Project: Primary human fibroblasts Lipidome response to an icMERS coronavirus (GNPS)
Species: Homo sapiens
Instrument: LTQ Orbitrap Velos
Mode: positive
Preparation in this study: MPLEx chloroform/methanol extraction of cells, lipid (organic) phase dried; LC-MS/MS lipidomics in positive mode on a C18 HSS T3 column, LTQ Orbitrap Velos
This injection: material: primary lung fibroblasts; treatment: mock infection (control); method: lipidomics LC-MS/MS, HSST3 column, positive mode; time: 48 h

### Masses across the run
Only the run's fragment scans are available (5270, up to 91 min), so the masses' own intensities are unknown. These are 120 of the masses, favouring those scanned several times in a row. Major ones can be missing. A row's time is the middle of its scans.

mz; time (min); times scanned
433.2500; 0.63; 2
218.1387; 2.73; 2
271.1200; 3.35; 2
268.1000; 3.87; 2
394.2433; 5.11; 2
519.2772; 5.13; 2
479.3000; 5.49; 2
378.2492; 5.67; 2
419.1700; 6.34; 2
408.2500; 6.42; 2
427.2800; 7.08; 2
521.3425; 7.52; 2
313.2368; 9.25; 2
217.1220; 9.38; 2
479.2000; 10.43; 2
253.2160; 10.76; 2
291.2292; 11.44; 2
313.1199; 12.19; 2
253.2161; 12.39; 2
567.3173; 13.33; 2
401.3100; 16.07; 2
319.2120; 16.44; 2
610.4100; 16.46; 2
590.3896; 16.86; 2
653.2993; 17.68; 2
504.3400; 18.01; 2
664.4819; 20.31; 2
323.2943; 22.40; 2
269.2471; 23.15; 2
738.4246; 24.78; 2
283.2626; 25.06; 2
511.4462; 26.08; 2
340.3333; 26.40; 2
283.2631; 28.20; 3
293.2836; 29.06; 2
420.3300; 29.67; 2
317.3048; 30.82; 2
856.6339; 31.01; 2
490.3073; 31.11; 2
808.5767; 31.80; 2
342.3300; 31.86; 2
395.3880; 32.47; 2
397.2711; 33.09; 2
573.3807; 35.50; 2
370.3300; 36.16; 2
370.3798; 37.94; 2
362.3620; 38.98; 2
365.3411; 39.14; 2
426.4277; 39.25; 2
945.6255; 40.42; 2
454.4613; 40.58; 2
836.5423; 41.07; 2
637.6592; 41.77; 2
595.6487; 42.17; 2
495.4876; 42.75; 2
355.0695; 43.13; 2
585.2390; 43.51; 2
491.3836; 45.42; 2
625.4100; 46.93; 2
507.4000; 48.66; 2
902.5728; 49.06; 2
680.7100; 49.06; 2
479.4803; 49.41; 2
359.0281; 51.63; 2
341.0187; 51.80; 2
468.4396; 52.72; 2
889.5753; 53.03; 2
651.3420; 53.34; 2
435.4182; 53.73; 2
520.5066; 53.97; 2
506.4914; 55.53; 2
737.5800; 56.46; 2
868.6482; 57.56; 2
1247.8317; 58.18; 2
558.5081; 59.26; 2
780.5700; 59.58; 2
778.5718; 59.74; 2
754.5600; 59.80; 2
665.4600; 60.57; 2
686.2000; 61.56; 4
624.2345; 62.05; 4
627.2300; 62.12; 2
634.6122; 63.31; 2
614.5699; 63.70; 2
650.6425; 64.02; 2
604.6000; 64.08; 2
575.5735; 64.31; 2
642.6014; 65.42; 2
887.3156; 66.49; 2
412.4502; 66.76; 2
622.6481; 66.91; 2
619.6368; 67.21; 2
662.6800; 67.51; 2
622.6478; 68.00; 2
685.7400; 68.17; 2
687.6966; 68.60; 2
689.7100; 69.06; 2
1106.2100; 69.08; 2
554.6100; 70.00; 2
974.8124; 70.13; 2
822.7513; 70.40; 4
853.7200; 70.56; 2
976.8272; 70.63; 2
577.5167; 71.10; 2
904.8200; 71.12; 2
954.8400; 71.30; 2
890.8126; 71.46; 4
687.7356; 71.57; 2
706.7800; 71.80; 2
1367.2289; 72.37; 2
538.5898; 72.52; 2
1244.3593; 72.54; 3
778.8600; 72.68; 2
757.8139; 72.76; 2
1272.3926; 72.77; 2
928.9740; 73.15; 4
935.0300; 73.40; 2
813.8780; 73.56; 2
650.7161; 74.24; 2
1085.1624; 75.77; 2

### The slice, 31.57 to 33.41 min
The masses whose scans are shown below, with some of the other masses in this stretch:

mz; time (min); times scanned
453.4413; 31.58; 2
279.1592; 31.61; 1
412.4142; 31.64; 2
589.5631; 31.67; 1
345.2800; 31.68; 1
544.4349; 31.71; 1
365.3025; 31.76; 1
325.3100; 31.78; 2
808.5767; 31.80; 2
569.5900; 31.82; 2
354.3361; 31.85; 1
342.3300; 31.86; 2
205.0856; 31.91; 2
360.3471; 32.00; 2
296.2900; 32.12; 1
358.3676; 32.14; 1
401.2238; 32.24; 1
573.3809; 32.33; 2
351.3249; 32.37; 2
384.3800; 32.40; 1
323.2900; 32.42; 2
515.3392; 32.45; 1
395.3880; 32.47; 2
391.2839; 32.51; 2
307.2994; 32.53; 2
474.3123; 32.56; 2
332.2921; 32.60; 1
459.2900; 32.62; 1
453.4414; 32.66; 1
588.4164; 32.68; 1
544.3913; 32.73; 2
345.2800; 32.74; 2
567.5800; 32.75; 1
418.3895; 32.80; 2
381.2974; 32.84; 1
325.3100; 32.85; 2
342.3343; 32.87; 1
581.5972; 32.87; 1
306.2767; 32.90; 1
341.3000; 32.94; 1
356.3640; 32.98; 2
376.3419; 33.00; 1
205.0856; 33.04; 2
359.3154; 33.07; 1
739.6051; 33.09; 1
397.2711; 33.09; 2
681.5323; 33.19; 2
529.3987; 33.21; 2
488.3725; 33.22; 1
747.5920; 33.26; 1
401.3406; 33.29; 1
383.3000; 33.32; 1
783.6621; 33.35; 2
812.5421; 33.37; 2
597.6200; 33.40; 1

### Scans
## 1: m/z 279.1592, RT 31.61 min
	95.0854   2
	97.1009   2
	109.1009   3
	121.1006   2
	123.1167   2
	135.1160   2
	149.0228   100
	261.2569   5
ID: Formula C16H22O4, ion [M+H]+. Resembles Dibutyl phthalate (CCCCOC(=O)c1ccccc1C(=O)OCCCC) but not peak for peak; possibly an isomer. (Benzenoids > Benzene and substituted derivatives).
Assigned peaks: 95.0854: C7H11+ | 109.1009: C8H13+ | 121.1006: C9H13+ | 123.1167: C9H15+ | 135.1160: C10H15+ | 149.0228: C8H5O3+

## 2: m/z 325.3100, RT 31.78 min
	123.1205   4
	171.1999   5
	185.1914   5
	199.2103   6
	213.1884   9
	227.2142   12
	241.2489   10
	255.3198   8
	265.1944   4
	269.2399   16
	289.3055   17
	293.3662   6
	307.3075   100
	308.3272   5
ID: Ion formula probably C21H41O2+. This scan alone may not settle the call. Some main peaks are unassigned, so the spectrum may be mixed.

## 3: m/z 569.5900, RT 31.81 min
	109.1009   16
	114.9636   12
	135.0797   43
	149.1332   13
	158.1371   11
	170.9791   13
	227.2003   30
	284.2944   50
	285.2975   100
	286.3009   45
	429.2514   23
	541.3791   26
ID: Possibly a dimer of the ion at 285.2975. Fragments with one fitting formula: 149.1332 C11H17+, 109.1009 C8H13+. Formula: undetermined. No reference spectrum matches.

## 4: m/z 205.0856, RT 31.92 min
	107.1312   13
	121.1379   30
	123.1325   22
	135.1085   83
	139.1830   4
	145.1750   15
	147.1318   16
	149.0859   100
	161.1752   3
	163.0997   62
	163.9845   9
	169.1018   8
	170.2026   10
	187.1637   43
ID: The ion is C12H13O3+. This scan alone may not settle the call. Some main peaks are unassigned, so the spectrum may be mixed.

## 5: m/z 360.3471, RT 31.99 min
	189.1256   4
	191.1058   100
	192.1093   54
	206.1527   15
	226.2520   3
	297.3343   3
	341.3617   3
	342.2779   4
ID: Ion formula probably C21H46NO3+.

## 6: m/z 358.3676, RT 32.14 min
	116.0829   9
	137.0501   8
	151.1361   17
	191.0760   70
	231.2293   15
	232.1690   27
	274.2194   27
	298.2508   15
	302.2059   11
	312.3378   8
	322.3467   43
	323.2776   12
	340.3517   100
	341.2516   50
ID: Ion formula probably C22H48NO2+.

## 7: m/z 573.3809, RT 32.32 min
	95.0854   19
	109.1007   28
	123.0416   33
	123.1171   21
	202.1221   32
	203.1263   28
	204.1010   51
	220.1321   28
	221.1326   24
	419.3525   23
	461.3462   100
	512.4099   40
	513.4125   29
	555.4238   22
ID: Fragments with one fitting formula: 123.1171 C9H15+, 109.1007 C8H13+, 95.0854 C7H11+. Formula: undetermined. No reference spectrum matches.

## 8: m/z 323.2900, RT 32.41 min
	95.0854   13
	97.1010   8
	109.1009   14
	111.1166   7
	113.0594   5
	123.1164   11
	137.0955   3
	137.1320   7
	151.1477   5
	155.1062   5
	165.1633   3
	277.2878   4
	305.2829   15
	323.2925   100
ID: Ion formula probably C21H39O2+.
Assigned peaks: 95.0854: C7H11+ | 97.1010: C7H13+ | 109.1009: C8H13+ | 111.1166: C8H15+ | 113.0594: C6H9O2+ | 123.1164: C9H15+ | 137.0955: C9H13O+ | 137.1320: C10H17+ | 151.1477: C11H19+ | 155.1062: C9H15O2+ | 165.1633: C12H21+ | 277.2878: C20H37+ (CH2O2 lost) | 305.2829: C21H37O+ (H2O lost) | 323.2925: precursor

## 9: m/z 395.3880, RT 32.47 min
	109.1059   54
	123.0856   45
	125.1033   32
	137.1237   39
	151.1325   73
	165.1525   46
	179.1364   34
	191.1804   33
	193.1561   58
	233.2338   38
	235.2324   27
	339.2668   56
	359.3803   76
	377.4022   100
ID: The ion is C26H51O2+. This scan alone may not settle the call. Some main peaks are unassigned, so the spectrum may be mixed.

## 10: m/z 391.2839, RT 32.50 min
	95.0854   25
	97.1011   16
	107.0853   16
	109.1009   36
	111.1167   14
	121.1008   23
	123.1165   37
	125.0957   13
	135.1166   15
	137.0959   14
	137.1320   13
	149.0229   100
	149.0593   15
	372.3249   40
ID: Ion formula probably C24H39O4+.
Assigned peaks: 95.0854: C7H11+ | 97.1011: C7H13+ | 107.0853: C8H11+ | 109.1009: C8H13+ | 111.1167: C8H15+ | 121.1008: C9H13+ | 123.1165: C9H15+ | 125.0957: C8H13O+ | 135.1166: C10H15+ | 137.0959: C9H13O+ | 137.1320: C10H17+ | 149.0229: C8H5O3+ | 149.0593: C9H9O2+

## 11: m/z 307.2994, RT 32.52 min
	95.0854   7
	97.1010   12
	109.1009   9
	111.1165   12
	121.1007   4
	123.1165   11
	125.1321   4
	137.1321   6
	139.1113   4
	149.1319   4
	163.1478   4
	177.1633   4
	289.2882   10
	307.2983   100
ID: The ion is C21H39O+.
Assigned peaks: 95.0854: C7H11+ | 97.1010: C7H13+ | 109.1009: C8H13+ | 111.1165: C8H15+ | 121.1007: C9H13+ | 123.1165: C9H15+ | 125.1321: C9H17+ | 137.1321: C10H17+ | 139.1113: C9H15O+ | 149.1319: C11H17+ | 163.1478: C12H19+ | 177.1633: C13H21+ | 289.2882: C21H37+ (H2O lost) | 307.2983: precursor

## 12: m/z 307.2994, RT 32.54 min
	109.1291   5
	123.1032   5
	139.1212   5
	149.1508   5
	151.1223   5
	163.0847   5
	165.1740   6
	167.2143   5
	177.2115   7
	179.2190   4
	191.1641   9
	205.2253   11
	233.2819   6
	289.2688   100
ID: The ion is C21H39O+. This scan alone may not settle the call. Some main peaks are unassigned, so the spectrum may be mixed.

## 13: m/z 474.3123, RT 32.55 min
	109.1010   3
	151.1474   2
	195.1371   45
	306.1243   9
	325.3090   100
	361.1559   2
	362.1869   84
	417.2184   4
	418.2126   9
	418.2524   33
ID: Precursor loses C4H8 to 418.2524. Ranked ion formulas (unconfirmed): C28H45NO3P+ 0.10. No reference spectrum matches.

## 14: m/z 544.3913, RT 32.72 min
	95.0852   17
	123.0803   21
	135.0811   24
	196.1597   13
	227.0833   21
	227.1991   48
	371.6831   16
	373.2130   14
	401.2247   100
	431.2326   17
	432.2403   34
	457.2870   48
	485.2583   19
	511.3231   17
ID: Fragments with one fitting formula: 135.0811 C9H11O+, 95.0852 C7H11+. Formula: undetermined. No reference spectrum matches.

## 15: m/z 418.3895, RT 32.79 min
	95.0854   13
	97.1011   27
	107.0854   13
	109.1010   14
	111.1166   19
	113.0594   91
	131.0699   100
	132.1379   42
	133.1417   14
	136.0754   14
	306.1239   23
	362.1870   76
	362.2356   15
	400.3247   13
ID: Fragments with one fitting formula: 132.1379 C7H18NO+, 111.1166 C8H15+, 109.1010 C8H13+, 107.0854 C8H11+, 97.1011 C7H13+, 95.0854 C7H11+. Formula: undetermined. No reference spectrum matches.

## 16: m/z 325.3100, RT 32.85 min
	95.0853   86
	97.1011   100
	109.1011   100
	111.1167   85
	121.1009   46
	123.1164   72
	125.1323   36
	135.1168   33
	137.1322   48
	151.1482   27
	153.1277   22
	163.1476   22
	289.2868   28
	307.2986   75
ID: Likely formula C21H40O2 ([M+H]+, ion C21H41O2+).
Assigned peaks: 95.0853: C7H11+ | 97.1011: C7H13+ | 109.1011: C8H13+ | 111.1167: C8H15+ | 121.1009: C9H13+ | 123.1164: C9H15+ | 125.1323: C9H17+ | 135.1168: C10H15+ | 137.1322: C10H17+ | 151.1482: C11H19+ | 153.1277: C10H17O+ | 163.1476: C12H19+ | 289.2868: C21H37+ (2 H2O lost) | 307.2986: C21H39O+ (H2O lost)

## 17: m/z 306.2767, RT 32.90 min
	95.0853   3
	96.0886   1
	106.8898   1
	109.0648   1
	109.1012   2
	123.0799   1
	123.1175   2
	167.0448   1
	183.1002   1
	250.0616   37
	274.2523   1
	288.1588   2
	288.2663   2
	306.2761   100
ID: Fragments with one fitting formula: 109.1012 C8H13+, 95.0853 C7H11+. Formula: undetermined. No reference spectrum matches.

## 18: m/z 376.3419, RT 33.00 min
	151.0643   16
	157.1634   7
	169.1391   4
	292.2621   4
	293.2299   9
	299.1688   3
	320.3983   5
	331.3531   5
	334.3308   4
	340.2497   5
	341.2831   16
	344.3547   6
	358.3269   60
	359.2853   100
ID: Ion formula probably C21H46NO4+.

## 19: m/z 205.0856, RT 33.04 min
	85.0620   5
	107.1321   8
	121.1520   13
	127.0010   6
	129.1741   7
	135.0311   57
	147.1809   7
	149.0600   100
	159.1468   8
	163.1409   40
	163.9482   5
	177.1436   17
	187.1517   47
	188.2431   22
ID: The ion is C12H13O3+. This scan alone may not settle the call. Some main peaks are unassigned, so the spectrum may be mixed.

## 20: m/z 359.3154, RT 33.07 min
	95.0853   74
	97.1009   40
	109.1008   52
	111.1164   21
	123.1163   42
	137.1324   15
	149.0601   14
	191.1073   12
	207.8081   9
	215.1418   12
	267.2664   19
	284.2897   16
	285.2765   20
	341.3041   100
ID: Probably MG 18:0, C21H42O4, as [M+H]+.
Assigned peaks: 95.0853: C7H11+ | 97.1009: C7H13+ | 109.1008: C8H13+ | 111.1164: C8H15+ | 123.1163: C9H15+ | 137.1324: C10H17+ | 267.2664: C18H35O+ (C3H8O3 lost) | 285.2765: C18H37O2+ (C3H6O2 lost) | 341.3041: C21H41O3+ (H2O lost)

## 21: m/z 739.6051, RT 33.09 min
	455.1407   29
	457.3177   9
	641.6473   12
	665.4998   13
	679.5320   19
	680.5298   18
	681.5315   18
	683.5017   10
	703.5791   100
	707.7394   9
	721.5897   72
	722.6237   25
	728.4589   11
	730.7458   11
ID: Probably MG 18:0, C21H42O4, as [2M+Na]+. Another ion of the same compound would help confirm this.
Assigned peaks: 681.5315: C38H74NaO8+ (C4H10 lost) | 721.5897: C42H82NaO7+ (H2O lost)

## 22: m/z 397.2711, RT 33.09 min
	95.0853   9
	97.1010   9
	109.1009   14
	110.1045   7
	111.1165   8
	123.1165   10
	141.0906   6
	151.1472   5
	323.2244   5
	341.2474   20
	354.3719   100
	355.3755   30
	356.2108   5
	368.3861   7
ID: Appears at about the same time as scan 20, and the two masses fit one molecule, C21H42O4, as [M+H]+ there and [M+K]+ here. That would make the ion C21H42KO4+.

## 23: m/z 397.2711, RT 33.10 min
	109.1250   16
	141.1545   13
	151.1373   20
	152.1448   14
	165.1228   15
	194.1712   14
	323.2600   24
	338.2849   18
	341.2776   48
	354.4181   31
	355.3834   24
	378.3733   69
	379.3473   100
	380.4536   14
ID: Comes out with scan 20, and together they fit one molecule, C21H42O4, as [M+H]+ there and [M+K]+ here. That would make the ion C21H42KO4+.

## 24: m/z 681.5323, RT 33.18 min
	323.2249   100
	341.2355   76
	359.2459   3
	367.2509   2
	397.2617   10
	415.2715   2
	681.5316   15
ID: Ranked ion formulas (unconfirmed): C37H79O6P2+ 0.53; C39H74N2O5P+ 0.16. If right, neutral C37H78O6P2, [M+H]+. If C37H79O6P2+: assigned product ions: 397.2617 C19H43O4P2+, 341.2355 C16H39O3P2+. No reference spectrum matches.

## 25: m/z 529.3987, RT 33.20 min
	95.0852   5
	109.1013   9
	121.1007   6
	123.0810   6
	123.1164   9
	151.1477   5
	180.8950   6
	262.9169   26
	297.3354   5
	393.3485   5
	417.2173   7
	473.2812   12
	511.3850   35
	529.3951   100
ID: Ion formula probably C32H53N2O4+. This scan alone may not settle the call.
Assigned peaks: 95.0852: C7H11+ | 109.1013: C8H13+ | 121.1007: C9H13+ | 123.0810: C8H11O+ | 123.1164: C9H15+ | 151.1477: C11H19+ | 511.3850: C32H51N2O3+ (H2O lost) | 529.3951: precursor

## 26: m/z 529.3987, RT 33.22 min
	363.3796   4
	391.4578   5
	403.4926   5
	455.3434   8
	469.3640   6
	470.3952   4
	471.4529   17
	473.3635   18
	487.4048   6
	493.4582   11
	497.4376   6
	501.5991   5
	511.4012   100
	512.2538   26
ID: Ion formula probably C32H53N2O4+. This scan alone may not settle the call.

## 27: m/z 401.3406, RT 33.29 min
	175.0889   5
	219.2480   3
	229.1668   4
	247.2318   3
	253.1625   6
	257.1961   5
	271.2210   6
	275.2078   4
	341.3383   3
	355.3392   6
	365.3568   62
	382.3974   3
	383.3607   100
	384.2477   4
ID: The ion is C27H45O2+. This scan alone may not settle the call. Some main peaks are unassigned, so the spectrum may be mixed.

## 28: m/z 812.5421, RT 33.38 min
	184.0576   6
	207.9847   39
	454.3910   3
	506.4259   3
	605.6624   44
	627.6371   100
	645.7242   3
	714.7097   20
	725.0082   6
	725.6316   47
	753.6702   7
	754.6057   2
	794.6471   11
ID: Ion formula probably C44H79NO10P+. Some main peaks are unassigned, so the spectrum may be mixed.

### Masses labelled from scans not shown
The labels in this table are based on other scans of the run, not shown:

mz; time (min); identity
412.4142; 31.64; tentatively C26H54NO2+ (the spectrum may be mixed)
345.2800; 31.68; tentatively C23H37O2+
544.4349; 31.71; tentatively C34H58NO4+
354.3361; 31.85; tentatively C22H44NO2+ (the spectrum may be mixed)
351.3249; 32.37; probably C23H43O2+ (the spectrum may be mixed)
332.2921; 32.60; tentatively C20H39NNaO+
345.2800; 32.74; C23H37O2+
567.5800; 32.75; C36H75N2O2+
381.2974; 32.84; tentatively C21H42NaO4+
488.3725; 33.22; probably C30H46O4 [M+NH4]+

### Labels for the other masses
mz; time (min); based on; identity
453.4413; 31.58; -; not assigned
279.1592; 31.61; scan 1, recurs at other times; tentatively Dibutyl phthalate or an isomer, C16H22O4 [M+H]+, usually a lab contaminant (perhaps background, or a peak's tail)
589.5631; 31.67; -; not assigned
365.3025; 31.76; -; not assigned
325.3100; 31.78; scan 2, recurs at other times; tentatively C21H41O2+ (the spectrum may be mixed) (perhaps background, or a peak's tail)
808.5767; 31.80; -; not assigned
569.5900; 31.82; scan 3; not assigned
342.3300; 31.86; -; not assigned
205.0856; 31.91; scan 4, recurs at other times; probably C12H13O3+ (the spectrum may be mixed) (perhaps background, or a peak's tail)
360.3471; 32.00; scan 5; tentatively C21H46NO3+
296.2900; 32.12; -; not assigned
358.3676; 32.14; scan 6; tentatively C22H48NO2+
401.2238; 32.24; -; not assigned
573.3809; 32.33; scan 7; not assigned
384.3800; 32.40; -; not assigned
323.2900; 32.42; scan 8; tentatively C21H39O2+
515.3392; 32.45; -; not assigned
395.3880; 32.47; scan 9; probably C26H51O2+ (the spectrum may be mixed)
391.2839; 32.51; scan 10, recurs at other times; tentatively C24H39O4+ (perhaps background, or a peak's tail)
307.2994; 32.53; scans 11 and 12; C21H39O+
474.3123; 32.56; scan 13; not assigned
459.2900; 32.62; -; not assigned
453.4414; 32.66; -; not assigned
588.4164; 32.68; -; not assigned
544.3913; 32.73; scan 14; not assigned
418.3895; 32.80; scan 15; not assigned
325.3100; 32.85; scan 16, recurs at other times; probably C21H40O2 [M+H]+ (perhaps background, or a peak's tail)
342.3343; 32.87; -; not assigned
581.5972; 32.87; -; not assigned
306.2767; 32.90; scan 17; not assigned
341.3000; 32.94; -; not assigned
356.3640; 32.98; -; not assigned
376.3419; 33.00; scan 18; tentatively C21H46NO4+
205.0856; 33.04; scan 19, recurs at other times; probably C12H13O3+ (the spectrum may be mixed) (perhaps background, or a peak's tail)
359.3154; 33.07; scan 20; likely MG 18:0, C21H42O4 [M+H]+
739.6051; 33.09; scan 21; likely MG 18:0, C21H42O4 [2M+Na]+
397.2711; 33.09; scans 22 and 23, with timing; probably [M+K]+ of the molecule that gives 359.3154 (likely MG 18:0)
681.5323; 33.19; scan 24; not assigned
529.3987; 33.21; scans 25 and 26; tentatively C32H53N2O4+
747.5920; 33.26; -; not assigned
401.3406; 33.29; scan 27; probably C27H45O2+ (the spectrum may be mixed)
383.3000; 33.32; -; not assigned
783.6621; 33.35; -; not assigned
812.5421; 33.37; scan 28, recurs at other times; tentatively C44H79NO10P+ (the spectrum may be mixed) (perhaps background, or a peak's tail)
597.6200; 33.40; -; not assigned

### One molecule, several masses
- At 33.07 min, 2 masses probably come from one molecule, likely MG 18:0 (C21H42O4): 359.3154 [M+H]+ and 397.2711 [M+K]+.